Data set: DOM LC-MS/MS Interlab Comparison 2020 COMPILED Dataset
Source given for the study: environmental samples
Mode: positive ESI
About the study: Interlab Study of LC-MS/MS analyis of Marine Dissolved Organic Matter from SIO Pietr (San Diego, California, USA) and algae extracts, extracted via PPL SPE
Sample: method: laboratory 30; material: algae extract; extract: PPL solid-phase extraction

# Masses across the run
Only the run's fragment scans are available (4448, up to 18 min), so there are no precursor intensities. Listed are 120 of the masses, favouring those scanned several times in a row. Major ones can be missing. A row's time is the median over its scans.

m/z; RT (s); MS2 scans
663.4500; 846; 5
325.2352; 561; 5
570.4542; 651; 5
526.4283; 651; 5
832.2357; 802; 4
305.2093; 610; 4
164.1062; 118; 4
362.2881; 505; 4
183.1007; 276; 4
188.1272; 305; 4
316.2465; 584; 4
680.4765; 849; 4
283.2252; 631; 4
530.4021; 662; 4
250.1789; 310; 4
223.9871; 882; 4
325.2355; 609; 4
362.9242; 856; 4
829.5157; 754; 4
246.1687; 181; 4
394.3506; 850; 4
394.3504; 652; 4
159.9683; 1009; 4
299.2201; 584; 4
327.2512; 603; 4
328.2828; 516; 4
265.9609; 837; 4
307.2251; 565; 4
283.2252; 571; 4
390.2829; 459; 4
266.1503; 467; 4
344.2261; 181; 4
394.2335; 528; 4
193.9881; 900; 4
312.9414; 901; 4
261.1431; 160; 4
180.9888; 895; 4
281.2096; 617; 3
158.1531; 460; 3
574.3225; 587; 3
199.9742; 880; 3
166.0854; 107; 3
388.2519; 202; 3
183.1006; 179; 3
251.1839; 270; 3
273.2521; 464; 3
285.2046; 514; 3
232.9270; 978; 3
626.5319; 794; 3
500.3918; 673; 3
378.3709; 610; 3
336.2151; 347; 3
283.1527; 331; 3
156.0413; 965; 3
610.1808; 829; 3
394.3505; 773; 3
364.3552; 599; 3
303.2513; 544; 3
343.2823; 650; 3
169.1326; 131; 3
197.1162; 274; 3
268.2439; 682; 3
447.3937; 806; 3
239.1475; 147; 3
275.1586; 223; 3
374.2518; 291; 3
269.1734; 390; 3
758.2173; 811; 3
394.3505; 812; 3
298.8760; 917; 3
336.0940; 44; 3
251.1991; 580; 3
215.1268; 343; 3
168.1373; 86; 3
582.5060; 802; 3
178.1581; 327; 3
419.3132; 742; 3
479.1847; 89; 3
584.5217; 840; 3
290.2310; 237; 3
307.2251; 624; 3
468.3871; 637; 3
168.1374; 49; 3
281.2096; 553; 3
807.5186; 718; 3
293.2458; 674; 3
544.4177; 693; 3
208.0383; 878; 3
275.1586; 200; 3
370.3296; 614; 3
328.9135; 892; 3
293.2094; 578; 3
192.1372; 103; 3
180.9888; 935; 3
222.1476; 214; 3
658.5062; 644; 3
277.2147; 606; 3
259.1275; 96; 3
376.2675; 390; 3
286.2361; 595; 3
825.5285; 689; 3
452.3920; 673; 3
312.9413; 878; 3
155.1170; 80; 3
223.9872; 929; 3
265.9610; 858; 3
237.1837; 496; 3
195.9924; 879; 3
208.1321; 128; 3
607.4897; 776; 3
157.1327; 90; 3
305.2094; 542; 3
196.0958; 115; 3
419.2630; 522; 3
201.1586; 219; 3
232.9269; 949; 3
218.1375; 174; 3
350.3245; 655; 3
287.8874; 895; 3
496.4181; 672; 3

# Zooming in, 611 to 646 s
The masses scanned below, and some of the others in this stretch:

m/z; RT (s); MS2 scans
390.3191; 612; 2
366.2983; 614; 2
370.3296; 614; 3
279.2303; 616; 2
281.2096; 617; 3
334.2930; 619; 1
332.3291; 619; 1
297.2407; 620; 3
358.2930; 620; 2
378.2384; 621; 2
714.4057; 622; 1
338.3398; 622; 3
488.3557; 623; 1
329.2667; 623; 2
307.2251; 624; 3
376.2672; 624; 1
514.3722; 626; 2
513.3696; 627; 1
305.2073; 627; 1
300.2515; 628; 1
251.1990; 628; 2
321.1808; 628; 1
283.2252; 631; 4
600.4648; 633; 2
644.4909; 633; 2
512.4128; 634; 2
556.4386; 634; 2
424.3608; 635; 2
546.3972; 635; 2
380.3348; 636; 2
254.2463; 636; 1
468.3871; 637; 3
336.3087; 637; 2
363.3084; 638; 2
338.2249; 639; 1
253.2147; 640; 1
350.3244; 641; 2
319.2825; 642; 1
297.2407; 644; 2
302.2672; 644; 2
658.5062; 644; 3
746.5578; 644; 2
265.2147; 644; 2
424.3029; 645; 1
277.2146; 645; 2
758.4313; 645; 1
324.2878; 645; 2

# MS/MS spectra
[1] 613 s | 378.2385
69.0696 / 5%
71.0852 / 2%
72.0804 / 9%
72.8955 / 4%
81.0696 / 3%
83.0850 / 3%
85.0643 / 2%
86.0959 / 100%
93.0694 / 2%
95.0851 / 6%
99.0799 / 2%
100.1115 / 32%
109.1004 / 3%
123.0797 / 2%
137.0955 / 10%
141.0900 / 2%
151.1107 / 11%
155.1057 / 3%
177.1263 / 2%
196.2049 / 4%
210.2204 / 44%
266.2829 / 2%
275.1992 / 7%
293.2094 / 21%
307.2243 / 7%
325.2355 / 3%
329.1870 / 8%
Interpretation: Small ions: 151.1107 C10H15O+, 137.0955 C9H13O+, 100.1115 C6H14N+, 95.0851 C7H11+, 86.0959 C5H12N+, 72.0804 C4H10N+. Often a marker: 86.0959 (leucine or isoleucine immonium); isomers are possible. Candidate ion formulas, none certain: C18H37NO5P+ 0.46.

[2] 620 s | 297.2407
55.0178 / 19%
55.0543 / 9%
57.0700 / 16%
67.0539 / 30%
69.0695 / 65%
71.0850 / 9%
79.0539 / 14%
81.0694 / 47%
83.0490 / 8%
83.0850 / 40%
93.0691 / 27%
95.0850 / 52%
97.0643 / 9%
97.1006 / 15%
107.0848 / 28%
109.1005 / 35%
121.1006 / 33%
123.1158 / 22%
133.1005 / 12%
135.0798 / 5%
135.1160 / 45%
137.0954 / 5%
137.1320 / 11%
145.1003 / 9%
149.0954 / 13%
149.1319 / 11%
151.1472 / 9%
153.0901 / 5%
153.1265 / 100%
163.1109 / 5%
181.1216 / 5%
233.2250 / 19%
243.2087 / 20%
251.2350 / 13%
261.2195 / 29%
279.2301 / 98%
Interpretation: Probably FA 18:2;O, C18H32O3, as [M+H]+. (p = 0.89).
Peaks: 55.0178 = C3H3O+ | 55.0543 = C4H7+ | 57.0700 = C4H9+ | 67.0539 = C5H7+ | 69.0695 = C5H9+ | 71.0850 = C5H11+ | 79.0539 = C6H7+ | 81.0694 = C6H9+ | 83.0490 = C5H7O+ | 83.0850 = C6H11+ | 93.0691 = C7H9+ | 95.0850 = C7H11+ | 97.0643 = C6H9O+ | 97.1006 = C7H13+ | 107.0848 = C8H11+ | 109.1005 = C8H13+ | 121.1006 = C9H13+ | 123.1158 = C9H15+ | 133.1005 = C10H13+ | 135.0798 = C9H11O+ | 135.1160 = C10H15+ | 137.0954 = C9H13O+ | 137.1320 = C10H17+ | 145.1003 = C11H13+ | 149.0954 = C10H13O+ | 149.1319 = C11H17+ | 151.1472 = C11H19+ | 153.0901 = C9H13O2+ | 153.1265 = C10H17O+ | 163.1109 = C11H15O+ | 181.1216 = C11H17O2+ | 233.2250 = C17H29+ (loss of CH2O2 + H2O) | 243.2087 = C18H27+ (loss of 3 H2O) | 251.2350 = C17H31O+ (loss of CH2O2) | 261.2195 = C18H29O+ (loss of 2 H2O) | 279.2301 = C18H31O2+ (loss of H2O)

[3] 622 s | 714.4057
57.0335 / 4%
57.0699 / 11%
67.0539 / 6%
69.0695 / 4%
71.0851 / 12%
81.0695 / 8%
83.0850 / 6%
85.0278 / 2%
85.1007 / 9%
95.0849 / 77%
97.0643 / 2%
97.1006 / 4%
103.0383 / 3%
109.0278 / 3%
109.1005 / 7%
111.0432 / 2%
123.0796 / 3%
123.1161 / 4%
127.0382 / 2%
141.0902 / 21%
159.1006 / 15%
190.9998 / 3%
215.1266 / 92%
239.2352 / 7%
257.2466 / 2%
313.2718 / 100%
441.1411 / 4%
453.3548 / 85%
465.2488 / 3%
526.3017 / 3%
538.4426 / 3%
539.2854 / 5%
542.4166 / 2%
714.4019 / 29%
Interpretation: Small ions: 159.1006 C8H15O3+, 141.0902 C8H13O2+, 109.1005 C8H13+, 95.0849 C7H11+, 85.1007 C6H13+, 83.0850 C6H11+, 81.0695 C6H9+, 71.0851 C5H11+, 67.0539 C5H7+, 57.0699 C4H9+.

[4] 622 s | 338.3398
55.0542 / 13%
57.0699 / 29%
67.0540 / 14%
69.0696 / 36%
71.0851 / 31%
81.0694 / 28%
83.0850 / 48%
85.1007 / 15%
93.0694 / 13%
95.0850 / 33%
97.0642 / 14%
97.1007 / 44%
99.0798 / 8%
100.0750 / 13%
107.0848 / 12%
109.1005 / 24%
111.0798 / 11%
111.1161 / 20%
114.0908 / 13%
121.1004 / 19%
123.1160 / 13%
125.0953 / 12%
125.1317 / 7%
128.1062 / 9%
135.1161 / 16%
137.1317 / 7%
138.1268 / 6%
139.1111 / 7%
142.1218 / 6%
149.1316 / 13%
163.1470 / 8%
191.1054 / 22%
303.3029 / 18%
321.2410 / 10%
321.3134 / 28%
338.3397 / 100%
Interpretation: C22H44NO+; most likely C22H43NO as [M+H]+. No structure assigned. (p = 0.93). Likely class: Fatty Acyls.
Peaks: 55.0542 = C4H7+ | 57.0699 = C4H9+ | 67.0540 = C5H7+ | 69.0696 = C5H9+ | 71.0851 = C5H11+ | 81.0694 = C6H9+ | 83.0850 = C6H11+ | 85.1007 = C6H13+ | 93.0694 = C7H9+ | 95.0850 = C7H11+ | 97.0642 = C6H9O+ | 97.1007 = C7H13+ | 99.0798 = C6H11O+ | 100.0750 = C5H10NO+ | 107.0848 = C8H11+ | 109.1005 = C8H13+ | 111.0798 = C7H11O+ | 111.1161 = C8H15+ | 114.0908 = C6H12NO+ | 121.1004 = C9H13+ | 123.1160 = C9H15+ | 125.0953 = C8H13O+ | 125.1317 = C9H17+ | 128.1062 = C7H14NO+ | 135.1161 = C10H15+ | 137.1317 = C10H17+ | 138.1268 = C9H16N+ | 139.1111 = C9H15O+ | 142.1218 = C8H16NO+ | 149.1316 = C11H17+ | 163.1470 = C12H19+ | 303.3029 = C22H39+ (loss of H2O + NH3) | 321.3134 = C22H41O+ (loss of NH3) | 338.3397 = C22H44NO+ precursor

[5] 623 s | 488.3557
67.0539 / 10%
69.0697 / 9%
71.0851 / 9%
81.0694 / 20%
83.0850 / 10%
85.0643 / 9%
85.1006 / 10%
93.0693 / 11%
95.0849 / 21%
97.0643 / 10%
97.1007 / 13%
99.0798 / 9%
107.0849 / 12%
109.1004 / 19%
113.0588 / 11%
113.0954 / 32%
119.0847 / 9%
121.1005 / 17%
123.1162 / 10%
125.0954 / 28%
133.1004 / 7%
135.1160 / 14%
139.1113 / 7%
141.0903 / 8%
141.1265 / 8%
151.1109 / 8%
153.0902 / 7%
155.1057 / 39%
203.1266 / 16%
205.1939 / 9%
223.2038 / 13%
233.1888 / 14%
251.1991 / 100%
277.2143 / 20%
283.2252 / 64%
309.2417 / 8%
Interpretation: Candidate ion formulas, none certain: C26H50NO7+ 0.83. Under C26H50NO7+: fragment formulas: 283.2252 C17H31O3+, 251.1991 C16H27O2+, 233.1888 C16H25O+, 223.2038 C15H27O+, 205.1939 C15H25+, 203.1266 C10H19O4+, 155.1057 C9H15O2+, 153.0902 C9H13O2+, 151.1109 C10H15O+, 141.1265 C9H17O+, 141.0903 C8H13O2+, 139.1113 C9H15O+, 135.1160 C10H15+, 133.1004 C10H13+, 125.0954 C8H13O+, 123.1162 C9H15+, 121.1005 C9H13+, 119.0847 C9H11+, 113.0954 C7H13O+, 113.0588 C6H9O2+, 109.1004 C8H13+, 107.0849 C8H11+, 99.0798 C6H11O+, 97.1007 C7H13+, 97.0643 C6H9O+, 95.0849 C7H11+, 93.0693 C7H9+, 85.1006 C6H13+, 85.0643 C5H9O+, 83.0850 C6H11+, 81.0694 C6H9+, 71.0851 C5H11+, 69.0697 C5H9+, 67.0539 C5H7+.

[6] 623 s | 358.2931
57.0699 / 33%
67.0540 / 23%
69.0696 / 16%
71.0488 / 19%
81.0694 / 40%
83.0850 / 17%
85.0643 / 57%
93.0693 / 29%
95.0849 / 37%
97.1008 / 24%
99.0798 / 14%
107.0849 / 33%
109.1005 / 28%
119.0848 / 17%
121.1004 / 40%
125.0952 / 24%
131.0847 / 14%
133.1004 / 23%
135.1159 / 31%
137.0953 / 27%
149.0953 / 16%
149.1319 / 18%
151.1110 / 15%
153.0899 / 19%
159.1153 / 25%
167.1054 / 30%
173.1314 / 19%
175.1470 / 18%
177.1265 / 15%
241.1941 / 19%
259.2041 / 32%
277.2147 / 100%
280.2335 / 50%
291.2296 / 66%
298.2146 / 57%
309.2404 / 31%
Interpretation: Best ion formula, uncertain: C20H40NO4+. (p = 0.65).
Peaks: 57.0699 = C4H9+ | 67.0540 = C5H7+ | 69.0696 = C5H9+ | 71.0488 = C4H7O+ | 81.0694 = C6H9+ | 83.0850 = C6H11+ | 85.0643 = C5H9O+ | 93.0693 = C7H9+ | 95.0849 = C7H11+ | 97.1008 = C7H13+ | 99.0798 = C6H11O+ | 107.0849 = C8H11+ | 109.1005 = C8H13+ | 119.0848 = C9H11+ | 121.1004 = C9H13+ | 125.0952 = C8H13O+ | 131.0847 = C10H11+ | 133.1004 = C10H13+ | 135.1159 = C10H15+ | 137.0953 = C9H13O+ | 149.0953 = C10H13O+ | 149.1319 = C11H17+ | 151.1110 = C10H15O+ | 153.0899 = C9H13O2+ | 159.1153 = C12H15+ | 167.1054 = C10H15O2+ | 173.1314 = C13H17+ | 175.1470 = C13H19+ | 177.1265 = C12H17O+ | 241.1941 = C18H25+ | 259.2041 = C18H27O+ | 277.2147 = C18H29O2+ | 291.2296 = C19H31O2+ | 309.2404 = C19H33O3+

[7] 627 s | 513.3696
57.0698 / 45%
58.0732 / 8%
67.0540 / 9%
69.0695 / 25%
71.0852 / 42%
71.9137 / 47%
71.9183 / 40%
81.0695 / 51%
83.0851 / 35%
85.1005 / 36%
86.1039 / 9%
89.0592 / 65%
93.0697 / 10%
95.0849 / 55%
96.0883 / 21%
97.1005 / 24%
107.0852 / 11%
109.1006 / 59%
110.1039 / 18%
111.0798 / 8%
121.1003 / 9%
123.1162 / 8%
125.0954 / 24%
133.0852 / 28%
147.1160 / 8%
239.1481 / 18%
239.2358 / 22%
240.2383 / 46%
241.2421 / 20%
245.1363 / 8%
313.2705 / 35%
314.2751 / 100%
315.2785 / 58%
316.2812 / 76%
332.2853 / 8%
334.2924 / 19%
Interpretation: Small ions: 147.1160 C11H15+, 133.0852 C6H13O3+, 125.0954 C8H13O+, 123.1162 C9H15+, 121.1003 C9H13+, 111.0798 C7H11O+, 109.1006 C8H13+, 107.0852 C8H11+, 97.1005 C7H13+, 95.0849 C7H11+, 93.0697 C7H9+, 89.0592 C4H9O2+, 85.1005 C6H13+, 83.0851 C6H11+, 81.0695 C6H9+, 71.0852 C5H11+, 69.0695 C5H9+, 67.0540 C5H7+, 57.0698 C4H9+. Often a marker: 133.0852 (polyethylene glycol unit), 89.0592 (polyethylene glycol unit); isomers are possible.

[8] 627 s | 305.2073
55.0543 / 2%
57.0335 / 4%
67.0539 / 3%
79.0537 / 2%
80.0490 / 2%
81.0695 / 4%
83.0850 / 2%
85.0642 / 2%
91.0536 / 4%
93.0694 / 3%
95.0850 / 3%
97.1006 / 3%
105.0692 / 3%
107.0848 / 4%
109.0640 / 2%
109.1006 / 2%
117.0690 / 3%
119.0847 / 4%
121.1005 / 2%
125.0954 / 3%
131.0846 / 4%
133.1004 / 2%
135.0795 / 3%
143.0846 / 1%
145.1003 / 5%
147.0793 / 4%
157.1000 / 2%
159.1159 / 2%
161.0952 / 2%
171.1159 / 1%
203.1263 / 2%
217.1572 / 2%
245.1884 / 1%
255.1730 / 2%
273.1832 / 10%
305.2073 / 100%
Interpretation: The ion is C17H30NaO3+. This ion alone may not settle the call. (p = 0.97).
Peaks: 55.0543 = C4H7+ | 57.0335 = C3H5O+ | 67.0539 = C5H7+ | 79.0537 = C6H7+ | 81.0695 = C6H9+ | 83.0850 = C6H11+ | 85.0642 = C5H9O+ | 91.0536 = C7H7+ | 93.0694 = C7H9+ | 95.0850 = C7H11+ | 97.1006 = C7H13+ | 105.0692 = C8H9+ | 107.0848 = C8H11+ | 109.0640 = C7H9O+ | 109.1006 = C8H13+ | 117.0690 = C9H9+ | 119.0847 = C9H11+ | 121.1005 = C9H13+ | 125.0954 = C8H13O+ | 131.0846 = C10H11+ | 133.1004 = C10H13+ | 135.0795 = C9H11O+ | 143.0846 = C11H11+ | 145.1003 = C11H13+ | 147.0793 = C10H11O+ | 157.1000 = C12H13+ | 159.1159 = C12H15+ | 161.0952 = C11H13O+ | 217.1572 = C15H21O+ | 245.1884 = C17H25O+ | 305.2073 = C17H30NaO3+ precursor

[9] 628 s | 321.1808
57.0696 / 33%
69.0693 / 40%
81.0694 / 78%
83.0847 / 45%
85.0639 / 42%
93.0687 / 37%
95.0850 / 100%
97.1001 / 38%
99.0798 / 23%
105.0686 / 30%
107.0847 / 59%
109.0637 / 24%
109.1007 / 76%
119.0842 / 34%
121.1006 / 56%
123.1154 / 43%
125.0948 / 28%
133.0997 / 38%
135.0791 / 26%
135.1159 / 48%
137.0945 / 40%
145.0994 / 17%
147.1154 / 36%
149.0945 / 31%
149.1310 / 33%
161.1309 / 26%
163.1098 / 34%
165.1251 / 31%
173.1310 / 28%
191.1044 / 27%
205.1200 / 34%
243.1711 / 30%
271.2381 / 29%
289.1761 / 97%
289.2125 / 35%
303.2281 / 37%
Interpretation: Small ions: 173.1310 C13H17+, 135.1159 C10H15+, 121.1006 C9H13+, 109.1007 C8H13+, 107.0847 C8H11+, 99.0798 C6H11O+, 97.1001 C7H13+, 95.0850 C7H11+, 85.0639 C5H9O+, 83.0847 C6H11+, 81.0694 C6H9+, 69.0693 C5H9+, 57.0696 C4H9+.

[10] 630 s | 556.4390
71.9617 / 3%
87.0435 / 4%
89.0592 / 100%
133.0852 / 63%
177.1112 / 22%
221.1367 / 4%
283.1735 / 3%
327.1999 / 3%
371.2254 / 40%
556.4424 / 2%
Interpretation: [M+NH4]+ of C28H58O9; probably Octaethylene glycol monododecyl ether, CCCCCCCCCCCCOCCOCCOCCOCCOCCOCCOCCOCCO or a near isomer. (p = 0.75). Likely class: Organooxygen compounds.
Peaks: 89.0592 = C4H9O2+ | 133.0852 = C6H13O3+ | 177.1112 = C8H17O4+ | 371.2254 = C16H35O9+ | 556.4424 = C28H62NO9+ precursor

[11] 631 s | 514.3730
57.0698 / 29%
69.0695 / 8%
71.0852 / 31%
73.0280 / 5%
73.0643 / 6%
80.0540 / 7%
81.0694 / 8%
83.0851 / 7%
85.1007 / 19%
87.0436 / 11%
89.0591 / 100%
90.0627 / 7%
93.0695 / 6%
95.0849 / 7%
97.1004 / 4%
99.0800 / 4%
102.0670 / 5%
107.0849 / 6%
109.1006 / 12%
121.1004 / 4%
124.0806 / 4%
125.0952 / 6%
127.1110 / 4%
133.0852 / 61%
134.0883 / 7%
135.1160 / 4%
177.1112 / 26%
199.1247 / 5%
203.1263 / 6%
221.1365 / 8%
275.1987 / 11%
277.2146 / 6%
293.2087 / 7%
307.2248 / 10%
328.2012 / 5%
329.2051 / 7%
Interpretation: Best ion formula, uncertain: C28H52NO7+. A better scan would help confirm this. (p = 0.67).
Peaks: 57.0698 = C4H9+ | 69.0695 = C5H9+ | 71.0852 = C5H11+ | 73.0280 = C3H5O2+ | 73.0643 = C4H9O+ | 81.0694 = C6H9+ | 83.0851 = C6H11+ | 85.1007 = C6H13+ | 87.0436 = C4H7O2+ | 93.0695 = C7H9+ | 95.0849 = C7H11+ | 97.1004 = C7H13+ | 99.0800 = C6H11O+ | 107.0849 = C8H11+ | 109.1006 = C8H13+ | 125.0952 = C8H13O+ | 127.1110 = C8H15O+ | 135.1160 = C10H15+ | 203.1263 = C10H19O4+ | 275.1987 = C18H27O2+ | 277.2146 = C18H29O2+ | 293.2087 = C18H29O3+ | 307.2248 = C19H31O3+

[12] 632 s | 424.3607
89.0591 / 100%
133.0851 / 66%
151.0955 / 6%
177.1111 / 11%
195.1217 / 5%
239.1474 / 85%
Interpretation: [M+NH4]+ of C22H46O6; probably Laureth-5, CCCCCCCCCCCCOCCOCCOCCOCCOCCO or a near isomer. (p = 0.78). Likely class: Organooxygen compounds.
Peaks: 151.0955 = C6H15O4+ | 195.1217 = C8H19O5+ | 239.1474 = C10H23O6+
Structure candidates for C22H46O6 [M+NH4]+, most likely first: Laureth-5, CCCCCCCCCCCCOCCOCCOCCOCCOCCO, p=49% | CCCCCCCCCCC(C)OCCOCCOCCOCCOCCO, p=17% | CCCCCCCCCC(CC)OCCOCCOCCOCCOCCO, p=9% | CCCCCCCC(CCCC)OCCOCCOCCOCCOCCO, p=4% | other, p=21%

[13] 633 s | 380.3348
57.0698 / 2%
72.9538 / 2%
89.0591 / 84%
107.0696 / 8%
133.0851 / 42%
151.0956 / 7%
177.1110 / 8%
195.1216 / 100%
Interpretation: [M+NH4]+ of C20H42O5; a weak lead is 3,6,9,12-Tetraoxatetracosan-1-ol, CCCCCCCCCCCCOCCOCCOCCOCCO or something close to it. (p = 0.69). Likely class: Organooxygen compounds.
Peaks: 107.0696 = C4H11O3+ | 151.0956 = C6H15O4+ | 195.1216 = C8H19O5+

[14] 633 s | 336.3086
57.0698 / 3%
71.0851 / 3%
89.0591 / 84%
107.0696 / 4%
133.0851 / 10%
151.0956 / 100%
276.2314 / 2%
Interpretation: [M+NH4]+ of C18H38O4; probably Triethylene Glycol Monododecyl Ether, CCCCCCCCCCCCOCCOCCOCCO or a near isomer. (p = 0.70). Likely class: Organooxygen compounds.
Peaks: 107.0696 = C4H11O3+ | 151.0956 = C6H15O4+

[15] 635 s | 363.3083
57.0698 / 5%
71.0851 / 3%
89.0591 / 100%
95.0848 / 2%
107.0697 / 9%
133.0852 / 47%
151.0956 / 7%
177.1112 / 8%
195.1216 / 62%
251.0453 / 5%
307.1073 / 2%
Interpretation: Comes out with scan 13, and together they fit one molecule, C20H42O5, as [M+NH4]+ there and [M+H]+ here. [M+H]+ of C20H42O5; a weak lead is 3,6,9,12-Tetraoxatetracosan-1-ol, CCCCCCCCCCCCOCCOCCOCCOCCO or something close to it. (p = 0.50). Likely class: Organooxygen compounds.
Peaks: 57.0698 = C4H9+ | 107.0697 = C4H11O3+ | 151.0956 = C6H15O4+ | 195.1216 = C8H19O5+

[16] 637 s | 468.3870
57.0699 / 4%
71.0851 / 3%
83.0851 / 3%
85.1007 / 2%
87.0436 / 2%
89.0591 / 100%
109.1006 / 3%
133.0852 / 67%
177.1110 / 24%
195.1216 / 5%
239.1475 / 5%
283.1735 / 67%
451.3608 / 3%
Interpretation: C24H54NO7+; most likely C24H50O7 as [M+NH4]+. No structure assigned. (p = 0.84). Likely class: Organooxygen compounds.
Peaks: 57.0699 = C4H9+ | 195.1216 = C8H19O5+ | 239.1475 = C10H23O6+ | 283.1735 = C12H27O7+
Structure candidates for C24H50O7 [M+NH4]+, most likely first: Hexaethylene glycol monododecyl ether, CCCCCCCCCCCCOCCOCCOCCOCCOCCOCCO, p=38% | CCCCCCCCCCC(C)OCCOCCOCCOCCOCCOCCO (in silico), p=5% | other, p=57%

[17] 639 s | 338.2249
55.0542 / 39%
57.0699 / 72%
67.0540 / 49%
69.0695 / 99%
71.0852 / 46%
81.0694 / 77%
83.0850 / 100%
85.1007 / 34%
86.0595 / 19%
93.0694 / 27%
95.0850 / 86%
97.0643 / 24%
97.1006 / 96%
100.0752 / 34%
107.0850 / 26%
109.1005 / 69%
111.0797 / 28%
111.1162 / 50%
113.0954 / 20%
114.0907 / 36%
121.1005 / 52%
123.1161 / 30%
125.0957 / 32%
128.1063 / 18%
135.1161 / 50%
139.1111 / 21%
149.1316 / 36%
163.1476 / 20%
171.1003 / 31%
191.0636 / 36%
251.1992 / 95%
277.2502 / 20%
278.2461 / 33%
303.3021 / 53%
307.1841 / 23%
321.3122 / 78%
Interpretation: Small ions: 163.1476 C12H19+, 149.1316 C11H17+, 139.1111 C9H15O+, 135.1161 C10H15+, 128.1063 C7H14NO+, 125.0957 C8H13O+, 123.1161 C9H15+, 121.1005 C9H13+, 114.0907 C6H12NO+, 113.0954 C7H13O+, 111.1162 C8H15+, 111.0797 C7H11O+, 109.1005 C8H13+, 107.0850 C8H11+, 100.0752 C5H10NO+, 97.1006 C7H13+, 97.0643 C6H9O+, 95.0850 C7H11+, 93.0694 C7H9+, 86.0595 C4H8NO+, 85.1007 C6H13+, 83.0850 C6H11+, 81.0694 C6H9+, 71.0852 C5H11+, 69.0695 C5H9+, 67.0540 C5H7+, 57.0699 C4H9+, 55.0542 C4H7+.

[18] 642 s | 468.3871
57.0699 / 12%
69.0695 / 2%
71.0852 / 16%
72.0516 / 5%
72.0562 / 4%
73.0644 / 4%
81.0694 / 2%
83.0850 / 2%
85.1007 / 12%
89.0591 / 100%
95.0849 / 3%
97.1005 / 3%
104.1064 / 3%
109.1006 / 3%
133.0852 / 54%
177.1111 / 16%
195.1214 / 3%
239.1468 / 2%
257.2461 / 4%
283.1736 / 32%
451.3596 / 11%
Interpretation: C24H54NO7+; most likely C24H50O7 as [M+NH4]+. No structure assigned. (p = 0.81). Likely class: Organooxygen compounds.
Peaks: 57.0699 = C4H9+ | 71.0852 = C5H11+ | 85.1007 = C6H13+ | 257.2461 = C16H33O2+ | 283.1736 = C12H27O7+ | 451.3596 = C24H51O7+ (loss of NH3)
Structure candidates for C24H50O7 [M+NH4]+, most likely first: Hexaethylene glycol monododecyl ether, CCCCCCCCCCCCOCCOCCOCCOCCOCCOCCO, p=38% | CCCCCCCCCCC(C)OCCOCCOCCOCCOCCOCCO (in silico), p=5% | other, p=57%

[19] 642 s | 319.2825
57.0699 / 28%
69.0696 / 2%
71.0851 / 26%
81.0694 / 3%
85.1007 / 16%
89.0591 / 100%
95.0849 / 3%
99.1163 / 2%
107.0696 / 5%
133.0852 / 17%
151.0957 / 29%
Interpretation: Comes out with scan 14, and together they fit one molecule, C18H38O4, as [M+NH4]+ there and [M+H]+ here. C18H38O4, seen as [M+H]+. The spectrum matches Triethylene Glycol Monododecyl Ether, C(COCCOCCO)OCCCCCCCCCCCC (MSI level 2). Branching and double-bond position are not determined by this spectrum.
Peaks: 57.0699 = C4H9+ | 71.0851 = C5H11+ | 85.1007 = C6H13+ | 99.1163 = C7H15+ | 107.0696 = C4H11O3+ | 151.0957 = C6H15O4+

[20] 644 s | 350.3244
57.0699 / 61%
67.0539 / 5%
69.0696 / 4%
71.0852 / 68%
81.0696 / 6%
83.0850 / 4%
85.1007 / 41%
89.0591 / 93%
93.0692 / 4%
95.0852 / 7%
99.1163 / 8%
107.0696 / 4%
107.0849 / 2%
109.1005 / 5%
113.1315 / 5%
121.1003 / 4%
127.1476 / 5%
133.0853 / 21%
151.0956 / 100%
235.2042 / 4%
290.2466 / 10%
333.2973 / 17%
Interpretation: [M+NH4]+ of C19H40O4; a weak lead is 2-[2-(2-tridecoxyethoxy)ethoxy]ethanol, CCCCCCCCCCCCCOCCOCCOCCO or something close to it. (p = 0.57). Likely class: Organooxygen compounds.
Peaks: 57.0699 = C4H9+ | 67.0539 = C5H7+ | 71.0852 = C5H11+ | 81.0696 = C6H9+ | 83.0850 = C6H11+ | 85.1007 = C6H13+ | 93.0692 = C7H9+ | 95.0852 = C7H11+ | 99.1163 = C7H15+ | 109.1005 = C8H13+ | 113.1315 = C8H17+ | 121.1003 = C9H13+ | 127.1476 = C9H19+ | 151.0956 = C6H15O4+ | 333.2973 = C19H41O4+ (loss of NH3)

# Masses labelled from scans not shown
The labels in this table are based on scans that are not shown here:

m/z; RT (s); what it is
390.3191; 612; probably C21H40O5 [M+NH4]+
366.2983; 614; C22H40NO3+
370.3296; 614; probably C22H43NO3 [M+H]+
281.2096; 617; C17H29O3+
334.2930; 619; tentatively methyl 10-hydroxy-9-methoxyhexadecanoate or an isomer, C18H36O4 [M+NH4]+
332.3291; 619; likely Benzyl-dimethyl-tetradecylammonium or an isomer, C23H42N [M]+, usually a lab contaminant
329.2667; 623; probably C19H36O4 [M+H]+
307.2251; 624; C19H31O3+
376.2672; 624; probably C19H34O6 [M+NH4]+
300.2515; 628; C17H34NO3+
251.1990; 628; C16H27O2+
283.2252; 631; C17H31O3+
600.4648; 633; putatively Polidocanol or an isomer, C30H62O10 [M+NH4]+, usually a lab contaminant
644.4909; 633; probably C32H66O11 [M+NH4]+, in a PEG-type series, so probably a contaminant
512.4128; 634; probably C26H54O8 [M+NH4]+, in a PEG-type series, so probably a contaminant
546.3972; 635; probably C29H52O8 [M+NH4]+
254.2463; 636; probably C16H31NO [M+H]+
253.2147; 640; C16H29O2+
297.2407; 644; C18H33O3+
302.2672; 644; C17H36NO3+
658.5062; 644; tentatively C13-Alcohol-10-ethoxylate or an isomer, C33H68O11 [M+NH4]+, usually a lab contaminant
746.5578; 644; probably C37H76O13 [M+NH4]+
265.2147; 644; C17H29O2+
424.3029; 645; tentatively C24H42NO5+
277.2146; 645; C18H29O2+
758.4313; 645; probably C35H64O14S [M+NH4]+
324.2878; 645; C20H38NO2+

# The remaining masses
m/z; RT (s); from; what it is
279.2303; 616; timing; probably [M+H-H2O]+ of the molecule that gives 297.2407 (likely FA 18:2;O)
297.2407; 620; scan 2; likely FA 18:2;O, C18H32O3 [M+H]+
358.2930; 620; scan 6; tentatively C20H40NO4+
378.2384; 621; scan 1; unknown
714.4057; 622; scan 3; unknown
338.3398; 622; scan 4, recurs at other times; probably C22H43NO [M+H]+ (perhaps background, or a peak's tail)
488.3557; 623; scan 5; unknown
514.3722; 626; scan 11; tentatively C28H52NO7+
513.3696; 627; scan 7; unknown
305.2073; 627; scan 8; probably C17H30NaO3+
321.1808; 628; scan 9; unknown
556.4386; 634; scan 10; likely Octaethylene glycol monododecyl ether or an isomer, C28H58O9 [M+NH4]+, usually a lab contaminant
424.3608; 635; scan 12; likely Laureth-5 or an isomer, C22H46O6 [M+NH4]+, usually a lab contaminant
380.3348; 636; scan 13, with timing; probably [M+NH4]+ of the molecule that gives 363.3084 (tentatively 3,6,9,12-Tetraoxatetracosan-1-ol or an isomer), usually a lab contaminant
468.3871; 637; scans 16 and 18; probably C24H50O7 [M+NH4]+, in a PEG-type series, so probably a contaminant
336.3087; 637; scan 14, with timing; probably [M+NH4]+ of the molecule that gives 319.2825 (putatively Triethylene Glycol Monododecyl Ether or an isomer), usually a lab contaminant
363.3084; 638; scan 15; tentatively 3,6,9,12-Tetraoxatetracosan-1-ol or an isomer, C20H42O5 [M+H]+, usually a lab contaminant
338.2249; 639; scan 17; unknown
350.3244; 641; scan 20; tentatively 2-[2-(2-tridecoxyethoxy)ethoxy]ethanol or an isomer, C19H40O4 [M+NH4]+, usually a lab contaminant
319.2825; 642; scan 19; putatively Triethylene Glycol Monododecyl Ether or an isomer, C18H38O4 [M+H]+, usually a lab contaminant

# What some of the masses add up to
- At 620 s, 2 masses probably come from one molecule, likely FA 18:2;O (C18H32O3): 297.2407 [M+H]+ and 279.2303 [M+H-H2O]+.
- At 638 s, 2 masses probably come from one molecule, tentatively 3,6,9,12-Tetraoxatetracosan-1-ol or an isomer (C20H42O5), usually a lab contaminant: 363.3084 [M+H]+ and 380.3348 [M+NH4]+.
- At 642 s, 2 masses probably come from one molecule, putatively Triethylene Glycol Monododecyl Ether or an isomer (C18H38O4), usually a lab contaminant: 319.2825 [M+H]+ and 336.3087 [M+NH4]+.